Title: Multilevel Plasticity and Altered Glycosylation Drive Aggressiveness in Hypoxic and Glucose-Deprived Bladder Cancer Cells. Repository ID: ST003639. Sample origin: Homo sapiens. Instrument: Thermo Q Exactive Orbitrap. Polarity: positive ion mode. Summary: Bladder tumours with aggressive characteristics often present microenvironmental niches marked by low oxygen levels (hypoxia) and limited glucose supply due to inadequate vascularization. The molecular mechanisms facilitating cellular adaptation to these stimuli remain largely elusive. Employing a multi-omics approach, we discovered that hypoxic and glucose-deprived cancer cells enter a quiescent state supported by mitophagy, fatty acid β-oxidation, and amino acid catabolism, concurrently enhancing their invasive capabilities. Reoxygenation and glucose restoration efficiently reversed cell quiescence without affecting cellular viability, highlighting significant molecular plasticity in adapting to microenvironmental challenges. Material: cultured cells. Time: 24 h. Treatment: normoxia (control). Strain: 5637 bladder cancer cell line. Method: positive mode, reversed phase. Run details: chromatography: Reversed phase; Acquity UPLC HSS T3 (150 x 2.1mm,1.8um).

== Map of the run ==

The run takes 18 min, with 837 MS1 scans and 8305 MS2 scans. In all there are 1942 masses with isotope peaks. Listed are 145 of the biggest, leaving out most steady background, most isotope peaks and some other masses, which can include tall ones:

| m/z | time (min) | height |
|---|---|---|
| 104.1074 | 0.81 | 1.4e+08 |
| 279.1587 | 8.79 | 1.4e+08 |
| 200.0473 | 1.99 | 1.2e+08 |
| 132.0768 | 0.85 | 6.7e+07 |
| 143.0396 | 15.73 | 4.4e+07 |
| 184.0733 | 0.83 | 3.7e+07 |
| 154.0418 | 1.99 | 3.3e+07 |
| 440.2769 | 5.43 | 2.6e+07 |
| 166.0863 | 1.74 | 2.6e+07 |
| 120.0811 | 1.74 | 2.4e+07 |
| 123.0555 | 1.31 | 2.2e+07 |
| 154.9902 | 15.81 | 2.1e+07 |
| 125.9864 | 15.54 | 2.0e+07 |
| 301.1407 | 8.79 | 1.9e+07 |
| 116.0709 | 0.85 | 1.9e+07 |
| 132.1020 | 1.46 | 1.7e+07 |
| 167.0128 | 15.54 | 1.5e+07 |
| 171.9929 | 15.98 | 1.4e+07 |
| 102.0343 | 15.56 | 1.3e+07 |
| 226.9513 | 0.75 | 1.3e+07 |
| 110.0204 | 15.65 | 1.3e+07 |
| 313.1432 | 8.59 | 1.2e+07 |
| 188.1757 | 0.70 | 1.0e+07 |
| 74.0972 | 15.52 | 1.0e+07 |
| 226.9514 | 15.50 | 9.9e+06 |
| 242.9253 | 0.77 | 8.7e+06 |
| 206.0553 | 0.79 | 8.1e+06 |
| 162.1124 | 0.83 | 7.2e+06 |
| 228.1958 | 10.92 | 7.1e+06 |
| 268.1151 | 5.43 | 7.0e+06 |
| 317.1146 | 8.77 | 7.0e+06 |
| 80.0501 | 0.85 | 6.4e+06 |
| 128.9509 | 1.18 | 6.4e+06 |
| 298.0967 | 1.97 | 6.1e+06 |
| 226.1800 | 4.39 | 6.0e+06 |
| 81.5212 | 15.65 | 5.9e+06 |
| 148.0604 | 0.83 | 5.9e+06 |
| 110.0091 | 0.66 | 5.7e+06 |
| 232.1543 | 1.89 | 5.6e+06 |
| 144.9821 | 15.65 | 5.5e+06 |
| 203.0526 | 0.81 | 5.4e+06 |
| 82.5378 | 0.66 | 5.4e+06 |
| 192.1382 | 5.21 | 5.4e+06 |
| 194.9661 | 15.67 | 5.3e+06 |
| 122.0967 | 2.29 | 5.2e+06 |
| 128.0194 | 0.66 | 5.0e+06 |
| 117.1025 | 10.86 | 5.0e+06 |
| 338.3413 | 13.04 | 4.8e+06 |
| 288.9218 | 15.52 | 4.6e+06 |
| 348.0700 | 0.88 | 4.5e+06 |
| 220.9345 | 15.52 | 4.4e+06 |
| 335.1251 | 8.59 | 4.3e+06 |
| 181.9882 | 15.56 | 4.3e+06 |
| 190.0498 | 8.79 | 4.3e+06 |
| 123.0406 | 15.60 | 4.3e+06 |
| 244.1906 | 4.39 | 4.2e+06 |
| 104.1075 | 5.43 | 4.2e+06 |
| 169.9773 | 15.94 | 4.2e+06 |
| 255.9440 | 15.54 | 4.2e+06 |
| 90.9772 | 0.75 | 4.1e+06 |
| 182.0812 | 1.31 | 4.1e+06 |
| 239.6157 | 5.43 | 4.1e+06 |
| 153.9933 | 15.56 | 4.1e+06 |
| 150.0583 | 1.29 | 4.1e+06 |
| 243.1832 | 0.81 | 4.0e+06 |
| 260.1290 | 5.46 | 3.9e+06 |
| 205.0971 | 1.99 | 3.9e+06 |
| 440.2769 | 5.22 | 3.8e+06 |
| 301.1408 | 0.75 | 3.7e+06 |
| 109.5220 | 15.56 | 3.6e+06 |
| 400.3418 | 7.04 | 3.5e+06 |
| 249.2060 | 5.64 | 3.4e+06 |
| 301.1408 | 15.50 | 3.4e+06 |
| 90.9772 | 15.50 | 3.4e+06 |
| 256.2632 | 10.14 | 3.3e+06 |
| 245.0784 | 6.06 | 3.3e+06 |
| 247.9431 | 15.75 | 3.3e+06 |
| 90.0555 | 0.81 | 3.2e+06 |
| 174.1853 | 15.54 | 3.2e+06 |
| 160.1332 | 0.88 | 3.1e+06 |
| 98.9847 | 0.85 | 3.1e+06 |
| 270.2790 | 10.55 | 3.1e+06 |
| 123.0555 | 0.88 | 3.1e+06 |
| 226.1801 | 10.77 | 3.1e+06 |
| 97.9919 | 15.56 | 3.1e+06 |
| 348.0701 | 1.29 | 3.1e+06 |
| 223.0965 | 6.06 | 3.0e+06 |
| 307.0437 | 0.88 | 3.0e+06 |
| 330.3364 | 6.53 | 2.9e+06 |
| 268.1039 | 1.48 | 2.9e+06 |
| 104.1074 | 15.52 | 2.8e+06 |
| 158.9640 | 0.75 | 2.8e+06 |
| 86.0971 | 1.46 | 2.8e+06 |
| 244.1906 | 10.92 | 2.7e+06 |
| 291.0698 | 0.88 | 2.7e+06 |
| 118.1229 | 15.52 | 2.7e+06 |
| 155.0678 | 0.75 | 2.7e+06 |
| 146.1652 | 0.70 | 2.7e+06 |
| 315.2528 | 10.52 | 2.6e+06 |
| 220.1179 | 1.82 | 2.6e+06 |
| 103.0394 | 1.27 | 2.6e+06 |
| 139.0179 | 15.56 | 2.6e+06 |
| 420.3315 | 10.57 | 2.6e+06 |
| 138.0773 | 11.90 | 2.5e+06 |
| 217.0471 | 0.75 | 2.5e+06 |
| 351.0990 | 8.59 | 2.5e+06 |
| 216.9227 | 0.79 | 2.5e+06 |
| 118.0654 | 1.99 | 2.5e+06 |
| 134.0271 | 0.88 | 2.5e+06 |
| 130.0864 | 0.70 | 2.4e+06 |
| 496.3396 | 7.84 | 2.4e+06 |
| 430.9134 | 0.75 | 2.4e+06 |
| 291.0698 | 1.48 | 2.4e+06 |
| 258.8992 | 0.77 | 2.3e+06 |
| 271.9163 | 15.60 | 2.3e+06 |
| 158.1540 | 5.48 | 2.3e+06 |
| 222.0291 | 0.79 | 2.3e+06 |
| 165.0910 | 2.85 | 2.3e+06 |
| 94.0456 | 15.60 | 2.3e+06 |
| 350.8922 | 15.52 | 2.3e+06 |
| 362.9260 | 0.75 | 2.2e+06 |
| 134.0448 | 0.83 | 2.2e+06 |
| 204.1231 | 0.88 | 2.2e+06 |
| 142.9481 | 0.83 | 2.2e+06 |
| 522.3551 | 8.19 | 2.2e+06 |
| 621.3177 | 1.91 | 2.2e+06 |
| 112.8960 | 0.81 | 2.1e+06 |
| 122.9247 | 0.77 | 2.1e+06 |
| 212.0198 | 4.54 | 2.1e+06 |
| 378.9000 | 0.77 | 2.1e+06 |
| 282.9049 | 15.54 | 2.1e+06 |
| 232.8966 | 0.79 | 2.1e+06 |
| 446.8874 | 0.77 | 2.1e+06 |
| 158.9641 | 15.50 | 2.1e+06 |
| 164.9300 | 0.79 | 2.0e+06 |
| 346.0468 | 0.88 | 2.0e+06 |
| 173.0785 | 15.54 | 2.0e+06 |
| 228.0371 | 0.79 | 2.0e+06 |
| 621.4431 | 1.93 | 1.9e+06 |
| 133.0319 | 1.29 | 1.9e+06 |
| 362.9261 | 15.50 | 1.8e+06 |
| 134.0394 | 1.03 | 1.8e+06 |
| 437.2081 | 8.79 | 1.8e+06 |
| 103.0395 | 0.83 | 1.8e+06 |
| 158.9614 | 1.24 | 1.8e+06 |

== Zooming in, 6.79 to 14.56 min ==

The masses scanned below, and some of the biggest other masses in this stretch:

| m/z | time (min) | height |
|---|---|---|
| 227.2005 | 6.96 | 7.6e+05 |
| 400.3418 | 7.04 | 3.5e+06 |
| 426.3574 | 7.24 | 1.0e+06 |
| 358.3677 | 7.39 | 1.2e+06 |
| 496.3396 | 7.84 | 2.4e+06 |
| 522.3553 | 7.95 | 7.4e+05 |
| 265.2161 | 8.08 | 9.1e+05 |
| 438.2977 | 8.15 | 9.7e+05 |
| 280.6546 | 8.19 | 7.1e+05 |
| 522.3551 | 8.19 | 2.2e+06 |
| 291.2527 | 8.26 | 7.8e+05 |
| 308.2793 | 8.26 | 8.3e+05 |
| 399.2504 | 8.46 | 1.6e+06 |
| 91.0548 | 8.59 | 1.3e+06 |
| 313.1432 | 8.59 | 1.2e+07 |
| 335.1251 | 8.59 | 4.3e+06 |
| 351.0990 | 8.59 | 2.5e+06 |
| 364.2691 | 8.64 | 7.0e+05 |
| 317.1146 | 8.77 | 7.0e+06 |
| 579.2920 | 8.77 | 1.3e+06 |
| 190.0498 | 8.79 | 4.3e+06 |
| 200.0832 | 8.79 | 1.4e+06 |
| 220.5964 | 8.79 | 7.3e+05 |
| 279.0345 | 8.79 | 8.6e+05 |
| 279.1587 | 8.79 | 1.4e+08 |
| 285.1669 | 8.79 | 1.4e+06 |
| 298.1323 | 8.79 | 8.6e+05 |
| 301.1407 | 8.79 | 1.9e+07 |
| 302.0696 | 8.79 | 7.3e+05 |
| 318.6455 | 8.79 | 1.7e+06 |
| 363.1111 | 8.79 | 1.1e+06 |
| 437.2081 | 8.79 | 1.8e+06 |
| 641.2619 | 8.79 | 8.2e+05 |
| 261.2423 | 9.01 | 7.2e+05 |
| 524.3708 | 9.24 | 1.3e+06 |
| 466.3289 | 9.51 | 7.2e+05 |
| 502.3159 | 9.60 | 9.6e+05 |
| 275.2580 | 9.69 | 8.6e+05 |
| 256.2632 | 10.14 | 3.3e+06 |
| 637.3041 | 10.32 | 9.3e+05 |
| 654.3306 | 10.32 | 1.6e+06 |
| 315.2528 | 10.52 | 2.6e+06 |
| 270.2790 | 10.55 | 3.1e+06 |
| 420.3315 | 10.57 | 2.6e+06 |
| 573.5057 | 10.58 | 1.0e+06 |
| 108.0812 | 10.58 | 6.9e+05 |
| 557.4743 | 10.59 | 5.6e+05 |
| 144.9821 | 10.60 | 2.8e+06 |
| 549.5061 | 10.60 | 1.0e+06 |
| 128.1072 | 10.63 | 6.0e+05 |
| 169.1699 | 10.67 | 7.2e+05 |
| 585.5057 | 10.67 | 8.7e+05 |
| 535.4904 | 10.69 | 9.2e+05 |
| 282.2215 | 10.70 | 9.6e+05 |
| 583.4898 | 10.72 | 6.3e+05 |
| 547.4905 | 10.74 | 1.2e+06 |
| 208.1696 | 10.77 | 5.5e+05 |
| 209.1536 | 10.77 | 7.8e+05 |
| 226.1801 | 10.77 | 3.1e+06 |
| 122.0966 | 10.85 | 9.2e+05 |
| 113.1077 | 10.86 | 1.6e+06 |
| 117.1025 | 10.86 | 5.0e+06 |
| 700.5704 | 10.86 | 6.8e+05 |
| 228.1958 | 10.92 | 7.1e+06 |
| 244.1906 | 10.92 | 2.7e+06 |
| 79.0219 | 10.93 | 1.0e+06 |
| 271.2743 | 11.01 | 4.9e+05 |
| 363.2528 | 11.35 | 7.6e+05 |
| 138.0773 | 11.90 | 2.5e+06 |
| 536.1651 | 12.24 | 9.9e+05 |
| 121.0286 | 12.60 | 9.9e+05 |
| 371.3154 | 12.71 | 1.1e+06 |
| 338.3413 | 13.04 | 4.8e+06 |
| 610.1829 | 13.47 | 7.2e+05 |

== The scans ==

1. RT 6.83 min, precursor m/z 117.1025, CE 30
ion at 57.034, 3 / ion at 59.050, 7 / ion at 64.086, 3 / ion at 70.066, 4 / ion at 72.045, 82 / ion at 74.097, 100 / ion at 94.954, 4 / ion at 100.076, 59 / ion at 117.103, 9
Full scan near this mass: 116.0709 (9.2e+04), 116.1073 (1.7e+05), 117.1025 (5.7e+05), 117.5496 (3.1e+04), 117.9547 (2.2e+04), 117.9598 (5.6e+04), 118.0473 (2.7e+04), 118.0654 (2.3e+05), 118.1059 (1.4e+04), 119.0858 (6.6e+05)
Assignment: Neutral losses: NH3 to 100.076, HNCO to 74.097, C2H7N to 72.045. Assigned product ions: 74.097 C4H12N+, 72.045 C3H6NO+. Likely 1,1-diethylurea, CCN(CC)C(N)=O (C5H12N2O, [M+H]+).
Structure candidates for C5H12N2O [M+H]+, most likely first:
1,1-diethylurea, CCN(CC)C(N)=O 0.75
something else 0.25

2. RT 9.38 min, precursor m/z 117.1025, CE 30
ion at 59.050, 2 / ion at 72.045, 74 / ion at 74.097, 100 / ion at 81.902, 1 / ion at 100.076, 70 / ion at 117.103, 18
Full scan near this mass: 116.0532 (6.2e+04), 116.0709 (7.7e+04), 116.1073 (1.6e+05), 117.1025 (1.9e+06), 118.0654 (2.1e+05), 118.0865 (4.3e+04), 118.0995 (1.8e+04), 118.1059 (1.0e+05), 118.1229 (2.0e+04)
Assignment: Neutral losses: NH3 to 100.076, HNCO to 74.097, C2H7N to 72.045. Fragment formulas: 100.076 C5H10NO+, 74.097 C4H12N+, 72.045 C3H6NO+. Likely 1,1-diethylurea, CCN(CC)C(N)=O (C5H12N2O, [M+H]+). Class: Organic carbonic acids and derivatives.
Structure candidates for C5H12N2O [M+H]+, most likely first:
1,1-diethylurea, CCN(CC)C(N)=O 0.75
something else 0.25

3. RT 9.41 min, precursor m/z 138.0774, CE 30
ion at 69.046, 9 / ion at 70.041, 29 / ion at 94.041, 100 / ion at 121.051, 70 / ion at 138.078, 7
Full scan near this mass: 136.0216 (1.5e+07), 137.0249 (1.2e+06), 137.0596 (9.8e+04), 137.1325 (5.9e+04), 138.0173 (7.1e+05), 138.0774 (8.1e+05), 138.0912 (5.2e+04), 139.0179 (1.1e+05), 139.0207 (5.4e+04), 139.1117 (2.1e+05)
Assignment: Neutral losses: NH3 to 121.051. Ion C5H8N5+, likely [M+H]+ of C5H7N5; structure open. The spectrum may be mixed.

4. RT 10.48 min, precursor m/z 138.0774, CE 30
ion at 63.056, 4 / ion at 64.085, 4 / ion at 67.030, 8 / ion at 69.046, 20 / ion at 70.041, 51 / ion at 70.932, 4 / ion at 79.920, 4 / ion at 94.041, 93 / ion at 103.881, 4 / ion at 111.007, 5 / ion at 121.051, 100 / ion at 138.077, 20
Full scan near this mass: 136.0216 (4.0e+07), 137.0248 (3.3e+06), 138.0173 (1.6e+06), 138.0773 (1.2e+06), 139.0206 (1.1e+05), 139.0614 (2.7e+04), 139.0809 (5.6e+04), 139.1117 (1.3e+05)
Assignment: Neutral losses: NH3 to 121.051. Ion C5H8N5+, likely [M+H]+ of C5H7N5; structure open. The spectrum may be mixed.

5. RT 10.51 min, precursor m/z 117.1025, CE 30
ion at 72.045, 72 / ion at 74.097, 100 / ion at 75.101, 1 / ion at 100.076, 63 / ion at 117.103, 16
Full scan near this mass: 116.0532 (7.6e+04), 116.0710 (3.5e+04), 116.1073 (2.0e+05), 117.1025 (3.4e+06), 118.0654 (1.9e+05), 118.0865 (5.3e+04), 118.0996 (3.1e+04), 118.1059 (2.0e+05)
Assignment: Neutral losses: NH3 to 100.076, HNCO to 74.097, C2H7N to 72.045. Likely 1,1-diethylurea, CCN(CC)C(N)=O (C5H12N2O, [M+H]+).
Structure candidates for C5H12N2O [M+H]+, most likely first:
1,1-diethylurea, CCN(CC)C(N)=O 0.75
something else 0.25

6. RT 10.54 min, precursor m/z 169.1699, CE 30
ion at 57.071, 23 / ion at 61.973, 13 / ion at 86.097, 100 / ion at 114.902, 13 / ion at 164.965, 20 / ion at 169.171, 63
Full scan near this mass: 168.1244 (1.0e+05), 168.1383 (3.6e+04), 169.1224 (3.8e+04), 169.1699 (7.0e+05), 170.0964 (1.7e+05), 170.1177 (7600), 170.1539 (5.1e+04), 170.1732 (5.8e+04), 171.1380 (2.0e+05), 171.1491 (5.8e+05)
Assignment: Fragment formulas: 86.097 C5H12N+, 57.071 C4H9+. Ion C10H21N2+, likely [M+H]+ of C10H20N2; structure open.
Structure candidates for C10H20N2 [M+H]+, most likely first:
3-(methylamino)-2-propan-2-ylhexanenitrile, CCCC(NC)C(C#N)C(C)C 0.12
4-Piperidinopiperidine, C1CCN(C2CCNCC2)CC1 0.10
something else 0.78

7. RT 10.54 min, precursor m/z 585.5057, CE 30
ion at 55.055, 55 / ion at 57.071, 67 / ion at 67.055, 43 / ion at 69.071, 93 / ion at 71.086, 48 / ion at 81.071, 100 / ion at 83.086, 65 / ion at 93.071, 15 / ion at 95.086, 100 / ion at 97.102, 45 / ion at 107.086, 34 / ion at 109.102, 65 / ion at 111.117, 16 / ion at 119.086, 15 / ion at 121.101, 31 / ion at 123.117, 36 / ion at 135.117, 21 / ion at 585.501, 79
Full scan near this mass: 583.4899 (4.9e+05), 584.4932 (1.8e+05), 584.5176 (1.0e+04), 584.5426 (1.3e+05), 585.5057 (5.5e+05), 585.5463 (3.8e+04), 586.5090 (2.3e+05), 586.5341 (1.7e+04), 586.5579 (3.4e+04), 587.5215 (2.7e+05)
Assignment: Fragments with one fitting formula: 109.102 C8H13+, 95.086 C7H11+, 81.071 C6H9+, 69.071 C5H9+, 57.071 C4H9+. Tentative formulas, best first: C39H69OS+ 0.41. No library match.

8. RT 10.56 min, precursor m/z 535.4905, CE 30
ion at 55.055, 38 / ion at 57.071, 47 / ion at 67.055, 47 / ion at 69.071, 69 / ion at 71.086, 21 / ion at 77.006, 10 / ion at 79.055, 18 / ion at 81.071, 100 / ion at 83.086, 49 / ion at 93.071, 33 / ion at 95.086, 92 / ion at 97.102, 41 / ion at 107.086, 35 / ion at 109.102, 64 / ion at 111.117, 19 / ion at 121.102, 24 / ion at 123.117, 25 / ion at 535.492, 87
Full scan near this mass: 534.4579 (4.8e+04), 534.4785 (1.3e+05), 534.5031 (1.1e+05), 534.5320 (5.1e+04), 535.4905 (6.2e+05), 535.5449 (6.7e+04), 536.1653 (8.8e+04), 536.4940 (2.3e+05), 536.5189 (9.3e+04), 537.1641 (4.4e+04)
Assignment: Fragments with one fitting formula: 109.102 C8H13+, 95.086 C7H11+, 83.086 C6H11+, 81.071 C6H9+, 69.071 C5H9+. Tentative formulas, best first: C35H67OS+ 0.40. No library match.

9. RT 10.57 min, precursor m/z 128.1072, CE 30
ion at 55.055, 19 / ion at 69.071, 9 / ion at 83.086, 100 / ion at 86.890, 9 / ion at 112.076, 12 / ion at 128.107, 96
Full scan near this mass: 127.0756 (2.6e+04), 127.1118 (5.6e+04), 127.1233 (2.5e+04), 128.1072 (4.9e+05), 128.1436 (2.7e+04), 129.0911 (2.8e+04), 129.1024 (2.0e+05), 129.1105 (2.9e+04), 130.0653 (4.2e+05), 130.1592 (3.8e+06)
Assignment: Neutral losses: CH3NO to 83.086. Fragment formulas: 112.076 C6H10NO+, 83.086 C6H11+, 69.071 C5H9+, 55.055 C4H7+. Ion C7H14NO+, likely [M+H]+ of C7H13NO; structure open.
Structure candidates for C7H13NO [M+H]+, most likely first:
N-Cyclohexylformamide, O=CNC1CCCCC1 0.47
Cyclohexanecarboxamide, NC(=O)C1CCCCC1 0.10
4,6-dimethylpiperidin-2-one, CC1CC(=O)NC(C)C1 0.04
something else 0.39

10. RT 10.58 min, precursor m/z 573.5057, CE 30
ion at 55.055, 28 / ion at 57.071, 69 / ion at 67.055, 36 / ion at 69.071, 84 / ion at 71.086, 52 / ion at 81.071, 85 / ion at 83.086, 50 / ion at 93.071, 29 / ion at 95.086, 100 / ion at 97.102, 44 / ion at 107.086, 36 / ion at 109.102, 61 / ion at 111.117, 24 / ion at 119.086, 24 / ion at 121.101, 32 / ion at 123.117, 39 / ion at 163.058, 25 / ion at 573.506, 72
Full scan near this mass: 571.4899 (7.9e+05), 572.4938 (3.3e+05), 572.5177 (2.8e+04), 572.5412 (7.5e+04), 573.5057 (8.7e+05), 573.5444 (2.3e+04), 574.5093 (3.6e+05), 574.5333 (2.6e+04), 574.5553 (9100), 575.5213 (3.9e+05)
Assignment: Fragments with one fitting formula: 109.102 C8H13+, 95.086 C7H11+, 81.071 C6H9+, 69.071 C5H9+, 57.071 C4H9+. Formula: undetermined. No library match.

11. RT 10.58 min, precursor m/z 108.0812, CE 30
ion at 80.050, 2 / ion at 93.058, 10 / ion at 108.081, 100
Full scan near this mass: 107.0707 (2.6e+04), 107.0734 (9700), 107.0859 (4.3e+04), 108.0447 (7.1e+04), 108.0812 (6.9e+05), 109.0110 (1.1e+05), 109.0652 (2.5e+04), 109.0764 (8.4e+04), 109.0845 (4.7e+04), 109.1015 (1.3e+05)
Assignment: Neutral losses: C2H4 to 80.050. Ion C7H10N+, likely [M+H]+ of C7H9N; structure open.
Structure candidates for C7H9N [M+H]+, most likely first:
3-ethylpyridine, CCc1cccnc1 0.37
N-Methylaniline, CNc1ccccc1 0.06
4-Methylaniline, Cc1ccc(N)cc1 0.05
something else 0.52

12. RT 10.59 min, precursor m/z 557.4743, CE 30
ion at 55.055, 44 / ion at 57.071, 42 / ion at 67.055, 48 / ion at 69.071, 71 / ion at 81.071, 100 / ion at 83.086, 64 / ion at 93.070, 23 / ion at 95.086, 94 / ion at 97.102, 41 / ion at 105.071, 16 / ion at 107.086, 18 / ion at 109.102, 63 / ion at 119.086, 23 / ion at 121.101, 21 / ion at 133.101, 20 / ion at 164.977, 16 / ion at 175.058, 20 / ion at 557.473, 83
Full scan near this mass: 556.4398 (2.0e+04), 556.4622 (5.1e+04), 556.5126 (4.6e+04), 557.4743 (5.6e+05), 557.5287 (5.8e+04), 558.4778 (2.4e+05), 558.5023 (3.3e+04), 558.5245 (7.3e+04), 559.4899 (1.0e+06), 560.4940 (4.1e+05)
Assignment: Fragments with one fitting formula: 109.102 C8H13+, 95.086 C7H11+, 83.086 C6H11+, 81.071 C6H9+, 69.071 C5H9+. Formula: undetermined. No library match.

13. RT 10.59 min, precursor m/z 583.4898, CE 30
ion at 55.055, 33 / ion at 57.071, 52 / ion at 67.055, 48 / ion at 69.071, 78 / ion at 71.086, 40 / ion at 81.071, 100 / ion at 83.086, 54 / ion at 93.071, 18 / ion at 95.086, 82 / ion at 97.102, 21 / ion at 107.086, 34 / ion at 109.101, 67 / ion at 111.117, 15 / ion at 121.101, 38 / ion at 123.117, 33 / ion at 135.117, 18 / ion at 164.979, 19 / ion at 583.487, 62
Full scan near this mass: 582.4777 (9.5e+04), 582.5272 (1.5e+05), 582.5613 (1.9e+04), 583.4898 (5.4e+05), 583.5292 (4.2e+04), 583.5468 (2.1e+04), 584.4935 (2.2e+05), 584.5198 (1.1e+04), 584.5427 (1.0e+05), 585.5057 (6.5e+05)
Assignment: Fragments with one fitting formula: 109.101 C8H13+, 95.086 C7H11+, 83.086 C6H11+, 81.071 C6H9+, 69.071 C5H9+. Formula: undetermined. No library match.

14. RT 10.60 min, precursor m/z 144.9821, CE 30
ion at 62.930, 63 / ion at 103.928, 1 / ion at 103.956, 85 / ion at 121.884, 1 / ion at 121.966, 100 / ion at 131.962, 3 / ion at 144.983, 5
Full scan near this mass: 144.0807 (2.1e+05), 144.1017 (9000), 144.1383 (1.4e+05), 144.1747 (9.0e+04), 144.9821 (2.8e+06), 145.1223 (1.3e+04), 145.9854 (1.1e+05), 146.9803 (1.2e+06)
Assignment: Reads as inorganic or metal-containing ion.

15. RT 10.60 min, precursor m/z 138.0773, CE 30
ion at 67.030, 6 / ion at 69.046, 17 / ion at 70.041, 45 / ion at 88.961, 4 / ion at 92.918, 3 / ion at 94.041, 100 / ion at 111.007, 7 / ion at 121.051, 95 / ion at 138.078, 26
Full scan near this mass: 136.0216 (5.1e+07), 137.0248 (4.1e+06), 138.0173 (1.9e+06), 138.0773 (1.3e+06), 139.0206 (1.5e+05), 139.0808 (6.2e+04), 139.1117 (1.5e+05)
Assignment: Neutral losses: NH3 to 121.051. Ion C5H8N5+, likely [M+H]+ of C5H7N5; structure open. The spectrum may be mixed.

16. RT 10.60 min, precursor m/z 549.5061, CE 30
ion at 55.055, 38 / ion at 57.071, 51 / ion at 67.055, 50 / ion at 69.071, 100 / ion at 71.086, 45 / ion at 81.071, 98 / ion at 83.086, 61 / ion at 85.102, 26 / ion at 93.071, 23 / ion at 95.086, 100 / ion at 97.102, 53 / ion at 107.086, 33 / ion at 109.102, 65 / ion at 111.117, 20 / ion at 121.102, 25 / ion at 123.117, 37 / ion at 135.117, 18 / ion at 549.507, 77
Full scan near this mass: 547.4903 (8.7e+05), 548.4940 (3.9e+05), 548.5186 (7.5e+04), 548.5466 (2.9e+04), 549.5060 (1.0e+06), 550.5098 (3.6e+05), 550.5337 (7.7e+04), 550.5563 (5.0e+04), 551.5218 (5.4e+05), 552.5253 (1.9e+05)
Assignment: Tentative formulas, best first: C36H69OS+ 0.51. If C36H69OS+: fragments: 95.086 C7H11+, 69.071 C5H9+. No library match.

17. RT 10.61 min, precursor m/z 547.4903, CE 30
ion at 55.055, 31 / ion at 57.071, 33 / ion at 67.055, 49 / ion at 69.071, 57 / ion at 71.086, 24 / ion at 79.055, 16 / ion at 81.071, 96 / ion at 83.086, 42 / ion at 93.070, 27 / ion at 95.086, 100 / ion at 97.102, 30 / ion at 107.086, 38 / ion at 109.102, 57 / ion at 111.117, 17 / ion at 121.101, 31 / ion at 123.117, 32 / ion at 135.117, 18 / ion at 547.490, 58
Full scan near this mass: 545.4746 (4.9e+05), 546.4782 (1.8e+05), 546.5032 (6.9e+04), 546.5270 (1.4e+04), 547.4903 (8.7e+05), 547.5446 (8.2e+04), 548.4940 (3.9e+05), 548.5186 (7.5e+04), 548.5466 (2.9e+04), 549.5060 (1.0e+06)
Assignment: Fragments with one fitting formula: 109.102 C8H13+, 95.086 C7H11+, 81.071 C6H9+, 69.071 C5H9+, 67.055 C5H7+. Tentative formulas, best first: C36H67OS+ 0.40. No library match.

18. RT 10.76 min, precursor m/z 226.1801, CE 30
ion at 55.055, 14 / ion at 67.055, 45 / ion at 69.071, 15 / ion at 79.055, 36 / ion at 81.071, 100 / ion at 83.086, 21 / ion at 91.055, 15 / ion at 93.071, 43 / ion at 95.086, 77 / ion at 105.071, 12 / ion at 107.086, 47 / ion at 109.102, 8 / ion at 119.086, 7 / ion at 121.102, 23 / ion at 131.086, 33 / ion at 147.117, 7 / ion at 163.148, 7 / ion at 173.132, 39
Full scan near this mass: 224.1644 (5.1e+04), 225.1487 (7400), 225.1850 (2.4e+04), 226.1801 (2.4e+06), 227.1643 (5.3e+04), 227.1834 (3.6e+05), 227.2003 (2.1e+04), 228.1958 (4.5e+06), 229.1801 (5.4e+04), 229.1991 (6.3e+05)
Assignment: Ion formula C13H24NO2+; adduct and structure open.

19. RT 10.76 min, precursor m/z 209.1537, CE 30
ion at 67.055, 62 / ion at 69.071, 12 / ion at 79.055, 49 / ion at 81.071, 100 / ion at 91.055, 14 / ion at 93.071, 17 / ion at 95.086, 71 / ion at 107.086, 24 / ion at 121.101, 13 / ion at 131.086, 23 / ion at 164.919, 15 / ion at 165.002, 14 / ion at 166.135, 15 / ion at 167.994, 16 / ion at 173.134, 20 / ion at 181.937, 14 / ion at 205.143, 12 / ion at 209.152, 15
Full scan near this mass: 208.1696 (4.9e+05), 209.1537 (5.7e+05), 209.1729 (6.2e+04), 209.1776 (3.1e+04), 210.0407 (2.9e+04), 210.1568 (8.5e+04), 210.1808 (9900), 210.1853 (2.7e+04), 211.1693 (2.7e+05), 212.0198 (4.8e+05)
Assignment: Ion formula C13H21O2+; adduct and structure open.

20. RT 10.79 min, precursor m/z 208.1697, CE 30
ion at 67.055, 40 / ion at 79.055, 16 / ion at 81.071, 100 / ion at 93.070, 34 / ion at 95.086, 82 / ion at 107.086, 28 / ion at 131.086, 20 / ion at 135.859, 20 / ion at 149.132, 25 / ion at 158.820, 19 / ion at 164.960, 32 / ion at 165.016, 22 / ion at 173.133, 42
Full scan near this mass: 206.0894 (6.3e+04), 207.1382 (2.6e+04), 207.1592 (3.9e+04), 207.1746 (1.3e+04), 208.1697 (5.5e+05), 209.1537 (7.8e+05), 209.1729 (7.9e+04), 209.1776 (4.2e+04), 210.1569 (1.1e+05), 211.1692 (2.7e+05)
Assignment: Ion formula C13H22NO+; adduct and structure open.

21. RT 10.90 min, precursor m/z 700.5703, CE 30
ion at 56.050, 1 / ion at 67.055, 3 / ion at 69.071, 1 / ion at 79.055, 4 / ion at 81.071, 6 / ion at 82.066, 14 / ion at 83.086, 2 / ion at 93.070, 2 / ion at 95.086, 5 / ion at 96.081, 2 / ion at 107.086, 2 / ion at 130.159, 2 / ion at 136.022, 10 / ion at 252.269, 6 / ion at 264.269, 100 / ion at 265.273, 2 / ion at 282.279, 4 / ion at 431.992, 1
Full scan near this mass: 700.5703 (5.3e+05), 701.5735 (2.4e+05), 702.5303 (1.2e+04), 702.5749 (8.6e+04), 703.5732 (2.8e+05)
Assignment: Lipid: HexCer 18:1;O2/16:0 (C40H77NO8, [M+H]+). Double-bond positions are not determined.

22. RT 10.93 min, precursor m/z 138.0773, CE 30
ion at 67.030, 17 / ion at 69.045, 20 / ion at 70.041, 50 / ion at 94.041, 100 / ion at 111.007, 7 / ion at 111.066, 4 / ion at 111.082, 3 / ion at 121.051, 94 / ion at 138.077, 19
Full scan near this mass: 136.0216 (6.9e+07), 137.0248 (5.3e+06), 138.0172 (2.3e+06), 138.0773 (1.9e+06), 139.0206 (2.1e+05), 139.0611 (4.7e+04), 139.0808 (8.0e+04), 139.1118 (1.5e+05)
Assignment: Neutral losses: NH3 to 121.051. Ion C5H8N5+, likely [M+H]+ of C5H7N5; structure open. The spectrum may be mixed.

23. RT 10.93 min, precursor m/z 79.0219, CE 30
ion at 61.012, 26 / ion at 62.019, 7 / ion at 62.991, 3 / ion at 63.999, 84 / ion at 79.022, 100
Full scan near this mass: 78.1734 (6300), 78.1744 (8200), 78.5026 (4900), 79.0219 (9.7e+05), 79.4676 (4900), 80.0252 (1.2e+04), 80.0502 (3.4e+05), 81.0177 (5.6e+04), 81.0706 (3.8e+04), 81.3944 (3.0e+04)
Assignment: Neutral losses: H2O to 61.012. Best ion formula, uncertain: C2H7OS+.
Structure candidates for C2H6OS [M+H]+, most likely first:
Dimethyl sulfoxide, C[S+](C)[O-] 0.41
2-Mercaptoethanol, OCCS 0.04
something else 0.55

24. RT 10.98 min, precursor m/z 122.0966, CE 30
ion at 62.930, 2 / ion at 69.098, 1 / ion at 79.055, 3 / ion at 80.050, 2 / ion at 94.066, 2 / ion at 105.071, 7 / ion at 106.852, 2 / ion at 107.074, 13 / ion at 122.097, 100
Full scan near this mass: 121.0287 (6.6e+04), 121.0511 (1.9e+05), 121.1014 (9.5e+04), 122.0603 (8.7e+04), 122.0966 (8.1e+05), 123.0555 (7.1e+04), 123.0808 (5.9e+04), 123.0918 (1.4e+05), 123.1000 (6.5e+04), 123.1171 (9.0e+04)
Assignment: Neutral losses: NH3 to 105.071, C2H4 to 94.066, C3H6 to 80.050. Fragments: 105.071 C8H9+, 94.066 C6H8N+, 79.055 C6H7+. [M+H]+ of C8H11N; best candidate, uncertain: 2,3-Xylidine, Cc1cccc(N)c1C.
Structure candidates for C8H11N [M+H]+, most likely first:
2,3-Xylidine, Cc1cccc(N)c1C 0.51
2,6-Xylidine, Cc1cccc(C)c1N 0.08
2,4-Dimethylaniline, Cc1ccc(N)c(C)c1 0.06
2,5-Xylidine, Cc1ccc(C)c(N)c1 0.05
3,4-Dimethylaniline, Cc1ccc(N)cc1C 0.05
something else 0.25

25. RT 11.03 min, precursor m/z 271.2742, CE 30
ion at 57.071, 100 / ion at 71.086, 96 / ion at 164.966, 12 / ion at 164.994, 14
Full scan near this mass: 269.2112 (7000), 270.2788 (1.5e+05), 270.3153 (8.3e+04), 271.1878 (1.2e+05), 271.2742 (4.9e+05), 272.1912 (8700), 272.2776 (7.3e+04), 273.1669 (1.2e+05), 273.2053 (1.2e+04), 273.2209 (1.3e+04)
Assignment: Fragment formulas: 71.086 C5H11+, 57.071 C4H9+. Ion C16H35N2O+, likely [M+H]+ of C16H34N2O; structure open. Class: Organonitrogen compounds.
Structure candidates for C16H34N2O [M+H]+, most likely first:
N,N-dioctylnitrous amide, CCCCCCCCN(CCCCCCCC)N=O 0.39
N,N-bis(2-ethylhexyl)nitrous amide, CCCCC(CC)CN(CC(CC)CCCC)N=O 0.11
something else 0.50

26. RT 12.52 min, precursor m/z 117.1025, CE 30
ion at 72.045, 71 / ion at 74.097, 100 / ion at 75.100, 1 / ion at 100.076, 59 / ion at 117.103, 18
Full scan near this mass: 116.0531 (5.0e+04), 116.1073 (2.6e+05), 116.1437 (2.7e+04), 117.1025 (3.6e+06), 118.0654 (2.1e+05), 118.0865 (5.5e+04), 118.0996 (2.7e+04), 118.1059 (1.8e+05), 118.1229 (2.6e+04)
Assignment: Neutral losses: NH3 to 100.076, HNCO to 74.097, C2H7N to 72.045. Likely 1,1-diethylurea, CCN(CC)C(N)=O (C5H12N2O, [M+H]+). Class: Organic carbonic acids and derivatives.
Structure candidates for C5H12N2O [M+H]+, most likely first:
1,1-diethylurea, CCN(CC)C(N)=O 0.75
something else 0.25

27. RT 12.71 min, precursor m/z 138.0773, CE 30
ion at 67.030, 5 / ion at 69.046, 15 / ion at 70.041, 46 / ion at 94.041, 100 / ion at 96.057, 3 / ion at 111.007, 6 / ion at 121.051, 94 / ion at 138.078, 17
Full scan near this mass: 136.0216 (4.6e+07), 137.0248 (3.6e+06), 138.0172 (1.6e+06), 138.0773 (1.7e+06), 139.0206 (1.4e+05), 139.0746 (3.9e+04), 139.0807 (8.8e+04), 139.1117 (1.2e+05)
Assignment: Neutral losses: NH3 to 121.051. Peaks explained: 121.051 C5H5N4+, 94.041 C4H4N3+, 69.046 C3H5N2+. Ion C5H8N5+, likely [M+H]+ of C5H7N5; structure open. The spectrum may be mixed.

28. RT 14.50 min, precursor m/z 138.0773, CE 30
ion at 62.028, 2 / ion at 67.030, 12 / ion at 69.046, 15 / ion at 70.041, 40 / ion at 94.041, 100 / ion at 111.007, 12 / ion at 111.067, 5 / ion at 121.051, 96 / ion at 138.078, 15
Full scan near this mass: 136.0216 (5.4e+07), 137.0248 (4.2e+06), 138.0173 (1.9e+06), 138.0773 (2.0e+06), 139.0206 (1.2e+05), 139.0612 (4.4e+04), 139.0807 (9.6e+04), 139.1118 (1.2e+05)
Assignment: Neutral losses: NH3 to 121.051. Ion C5H8N5+, likely [M+H]+ of C5H7N5; structure open. The spectrum may be mixed.

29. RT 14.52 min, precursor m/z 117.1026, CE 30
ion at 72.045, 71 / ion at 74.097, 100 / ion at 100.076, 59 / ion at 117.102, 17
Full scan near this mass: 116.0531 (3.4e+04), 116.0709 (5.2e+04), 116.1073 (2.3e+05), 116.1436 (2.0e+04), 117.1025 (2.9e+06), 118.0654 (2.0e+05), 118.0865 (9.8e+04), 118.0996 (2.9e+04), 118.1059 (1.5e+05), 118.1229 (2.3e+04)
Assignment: Neutral losses: NH3 to 100.076, HNCO to 74.097, C2H7N to 72.045. Likely 1,1-diethylurea, CCN(CC)C(N)=O (C5H12N2O, [M+H]+).
Structure candidates for C5H12N2O [M+H]+, most likely first:
1,1-diethylurea, CCN(CC)C(N)=O 0.75
something else 0.25

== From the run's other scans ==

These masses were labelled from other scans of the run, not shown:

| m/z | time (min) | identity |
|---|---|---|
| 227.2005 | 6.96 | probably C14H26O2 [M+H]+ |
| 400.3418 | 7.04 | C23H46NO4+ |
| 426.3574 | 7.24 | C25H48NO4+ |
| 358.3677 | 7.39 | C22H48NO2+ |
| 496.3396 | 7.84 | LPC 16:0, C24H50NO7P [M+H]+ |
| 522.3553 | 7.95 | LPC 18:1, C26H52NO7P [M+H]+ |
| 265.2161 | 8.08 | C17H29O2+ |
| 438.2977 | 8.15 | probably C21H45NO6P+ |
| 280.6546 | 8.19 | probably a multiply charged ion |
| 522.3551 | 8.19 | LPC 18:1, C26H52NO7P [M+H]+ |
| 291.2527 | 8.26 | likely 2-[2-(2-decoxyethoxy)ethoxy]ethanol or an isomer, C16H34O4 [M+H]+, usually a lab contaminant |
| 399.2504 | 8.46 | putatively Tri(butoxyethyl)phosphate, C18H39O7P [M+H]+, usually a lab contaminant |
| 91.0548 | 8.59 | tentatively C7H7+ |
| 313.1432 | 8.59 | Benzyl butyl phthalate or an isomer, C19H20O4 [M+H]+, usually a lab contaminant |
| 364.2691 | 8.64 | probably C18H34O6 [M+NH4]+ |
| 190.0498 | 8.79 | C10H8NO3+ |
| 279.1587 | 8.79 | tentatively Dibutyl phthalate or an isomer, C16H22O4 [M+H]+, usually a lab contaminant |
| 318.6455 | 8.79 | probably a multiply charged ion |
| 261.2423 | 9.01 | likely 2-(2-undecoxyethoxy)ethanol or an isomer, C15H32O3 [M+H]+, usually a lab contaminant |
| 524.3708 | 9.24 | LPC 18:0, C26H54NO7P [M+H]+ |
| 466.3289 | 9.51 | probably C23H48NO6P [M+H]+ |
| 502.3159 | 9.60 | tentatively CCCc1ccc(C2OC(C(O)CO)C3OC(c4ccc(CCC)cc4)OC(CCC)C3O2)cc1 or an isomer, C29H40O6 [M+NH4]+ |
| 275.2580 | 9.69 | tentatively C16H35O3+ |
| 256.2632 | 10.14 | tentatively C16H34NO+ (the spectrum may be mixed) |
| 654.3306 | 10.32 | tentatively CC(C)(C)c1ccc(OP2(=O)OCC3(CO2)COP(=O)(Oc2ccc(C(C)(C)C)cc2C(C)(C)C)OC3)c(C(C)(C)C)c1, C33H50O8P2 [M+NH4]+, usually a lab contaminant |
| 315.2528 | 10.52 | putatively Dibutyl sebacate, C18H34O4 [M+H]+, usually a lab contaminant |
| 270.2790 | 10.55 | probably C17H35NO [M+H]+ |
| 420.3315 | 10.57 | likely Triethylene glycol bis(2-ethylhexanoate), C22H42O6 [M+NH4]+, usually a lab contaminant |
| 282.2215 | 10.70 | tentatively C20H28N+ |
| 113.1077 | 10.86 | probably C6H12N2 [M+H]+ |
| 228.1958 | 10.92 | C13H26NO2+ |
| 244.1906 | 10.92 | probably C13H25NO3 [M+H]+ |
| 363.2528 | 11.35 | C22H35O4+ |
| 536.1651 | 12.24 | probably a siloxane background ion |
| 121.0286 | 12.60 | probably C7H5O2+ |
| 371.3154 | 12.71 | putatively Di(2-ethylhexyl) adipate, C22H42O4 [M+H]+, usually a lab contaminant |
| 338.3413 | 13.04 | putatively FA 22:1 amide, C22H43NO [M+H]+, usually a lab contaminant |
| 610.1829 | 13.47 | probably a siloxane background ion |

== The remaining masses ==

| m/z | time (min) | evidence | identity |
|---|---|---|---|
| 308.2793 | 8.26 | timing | probably [M+NH4]+ of the molecule that gives 291.2527 (likely 2-[2-(2-decoxyethoxy)ethoxy]ethanol or an isomer), usually a lab contaminant |
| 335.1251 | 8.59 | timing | probably [M+Na]+ of the molecule that gives 313.1432 (Benzyl butyl phthalate or an isomer), usually a lab contaminant |
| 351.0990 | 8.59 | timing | probably [M+K]+ of the molecule that gives 313.1432 (Benzyl butyl phthalate or an isomer), usually a lab contaminant |
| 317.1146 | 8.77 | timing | probably [M+K]+ of the molecule that gives 279.1587 (tentatively Dibutyl phthalate or an isomer), usually a lab contaminant |
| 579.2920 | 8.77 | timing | probably [2M+Na]+ of the molecule that gives 279.1587 (tentatively Dibutyl phthalate or an isomer), usually a lab contaminant |
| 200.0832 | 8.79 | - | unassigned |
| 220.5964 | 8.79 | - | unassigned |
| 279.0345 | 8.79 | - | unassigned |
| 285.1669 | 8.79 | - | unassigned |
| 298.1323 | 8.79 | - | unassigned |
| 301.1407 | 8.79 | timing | probably [M+Na]+ of the molecule that gives 279.1587 (tentatively Dibutyl phthalate or an isomer), usually a lab contaminant |
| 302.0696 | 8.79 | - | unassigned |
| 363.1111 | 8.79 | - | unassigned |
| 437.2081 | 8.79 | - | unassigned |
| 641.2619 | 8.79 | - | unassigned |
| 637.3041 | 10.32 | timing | probably [M+H]+ of the molecule that gives 654.3306 (C33H50O8P2), usually a lab contaminant |
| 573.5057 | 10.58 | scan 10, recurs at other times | unassigned (perhaps background, or a peak's tail) |
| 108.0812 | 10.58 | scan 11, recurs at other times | probably C7H9N [M+H]+ (perhaps background, or a peak's tail) |
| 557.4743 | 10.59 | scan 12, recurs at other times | unassigned (perhaps background, or a peak's tail) |
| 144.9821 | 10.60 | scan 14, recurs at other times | probably an inorganic or metal-containing ion (perhaps background, or a peak's tail) |
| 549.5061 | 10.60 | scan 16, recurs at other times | unassigned (perhaps background, or a peak's tail) |
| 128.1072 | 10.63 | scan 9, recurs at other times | probably C7H13NO [M+H]+ (perhaps background, or a peak's tail) |
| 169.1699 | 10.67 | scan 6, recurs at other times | probably C10H20N2 [M+H]+ (perhaps background, or a peak's tail) |
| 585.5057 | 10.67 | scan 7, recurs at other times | unassigned (perhaps background, or a peak's tail) |
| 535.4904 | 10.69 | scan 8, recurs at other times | unassigned (perhaps background, or a peak's tail) |
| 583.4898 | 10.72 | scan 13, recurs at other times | unassigned (perhaps background, or a peak's tail) |
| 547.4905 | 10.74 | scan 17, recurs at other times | unassigned (perhaps background, or a peak's tail) |
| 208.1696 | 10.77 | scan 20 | C13H22NO+ |
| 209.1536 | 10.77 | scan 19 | C13H21O2+ |
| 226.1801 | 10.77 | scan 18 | C13H24NO2+ |
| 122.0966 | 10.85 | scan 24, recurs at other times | tentatively 2,3-Xylidine, C8H11N [M+H]+ (perhaps background, or a peak's tail) |
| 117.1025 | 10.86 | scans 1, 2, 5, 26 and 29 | likely 1,1-diethylurea, C5H12N2O [M+H]+, usually a lab contaminant |
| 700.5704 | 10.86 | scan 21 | HexCer 18:1;O2/16:0, C40H77NO8 [M+H]+ |
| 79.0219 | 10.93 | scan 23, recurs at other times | tentatively C2H7OS+ (perhaps background, or a peak's tail) |
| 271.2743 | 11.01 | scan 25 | probably C16H34N2O [M+H]+ |
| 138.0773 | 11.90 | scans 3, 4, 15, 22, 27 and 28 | probably C5H7N5 [M+H]+ (the spectrum may be mixed) |

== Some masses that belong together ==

- At 8.26 min, 2 masses probably come from one molecule, likely 2-[2-(2-decoxyethoxy)ethoxy]ethanol or an isomer (C16H34O4), usually a lab contaminant: 291.2527 [M+H]+ and 308.2793 [M+NH4]+.
- At 8.59 min, 3 masses probably come from one molecule, Benzyl butyl phthalate or an isomer (C19H20O4), usually a lab contaminant: 313.1432 [M+H]+, 335.1251 [M+Na]+ and 351.0990 [M+K]+.
- At 8.79 min, 4 masses probably come from one molecule, tentatively Dibutyl phthalate or an isomer (C16H22O4), usually a lab contaminant: 279.1587 [M+H]+, 301.1407 [M+Na]+, 317.1146 [M+K]+ and 579.2920 [2M+Na]+.
- At 10.32 min, 2 masses probably come from one molecule, tentatively CC(C)(C)c1ccc(OP2(=O)OCC3(CO2)COP(=O)(Oc2ccc(C(C)(C)C)cc2C(C)(C)C)OC3)c(C(C)(C)C)c1 (C33H50O8P2), usually a lab contaminant: 654.3306 [M+NH4]+ and 637.3041 [M+H]+.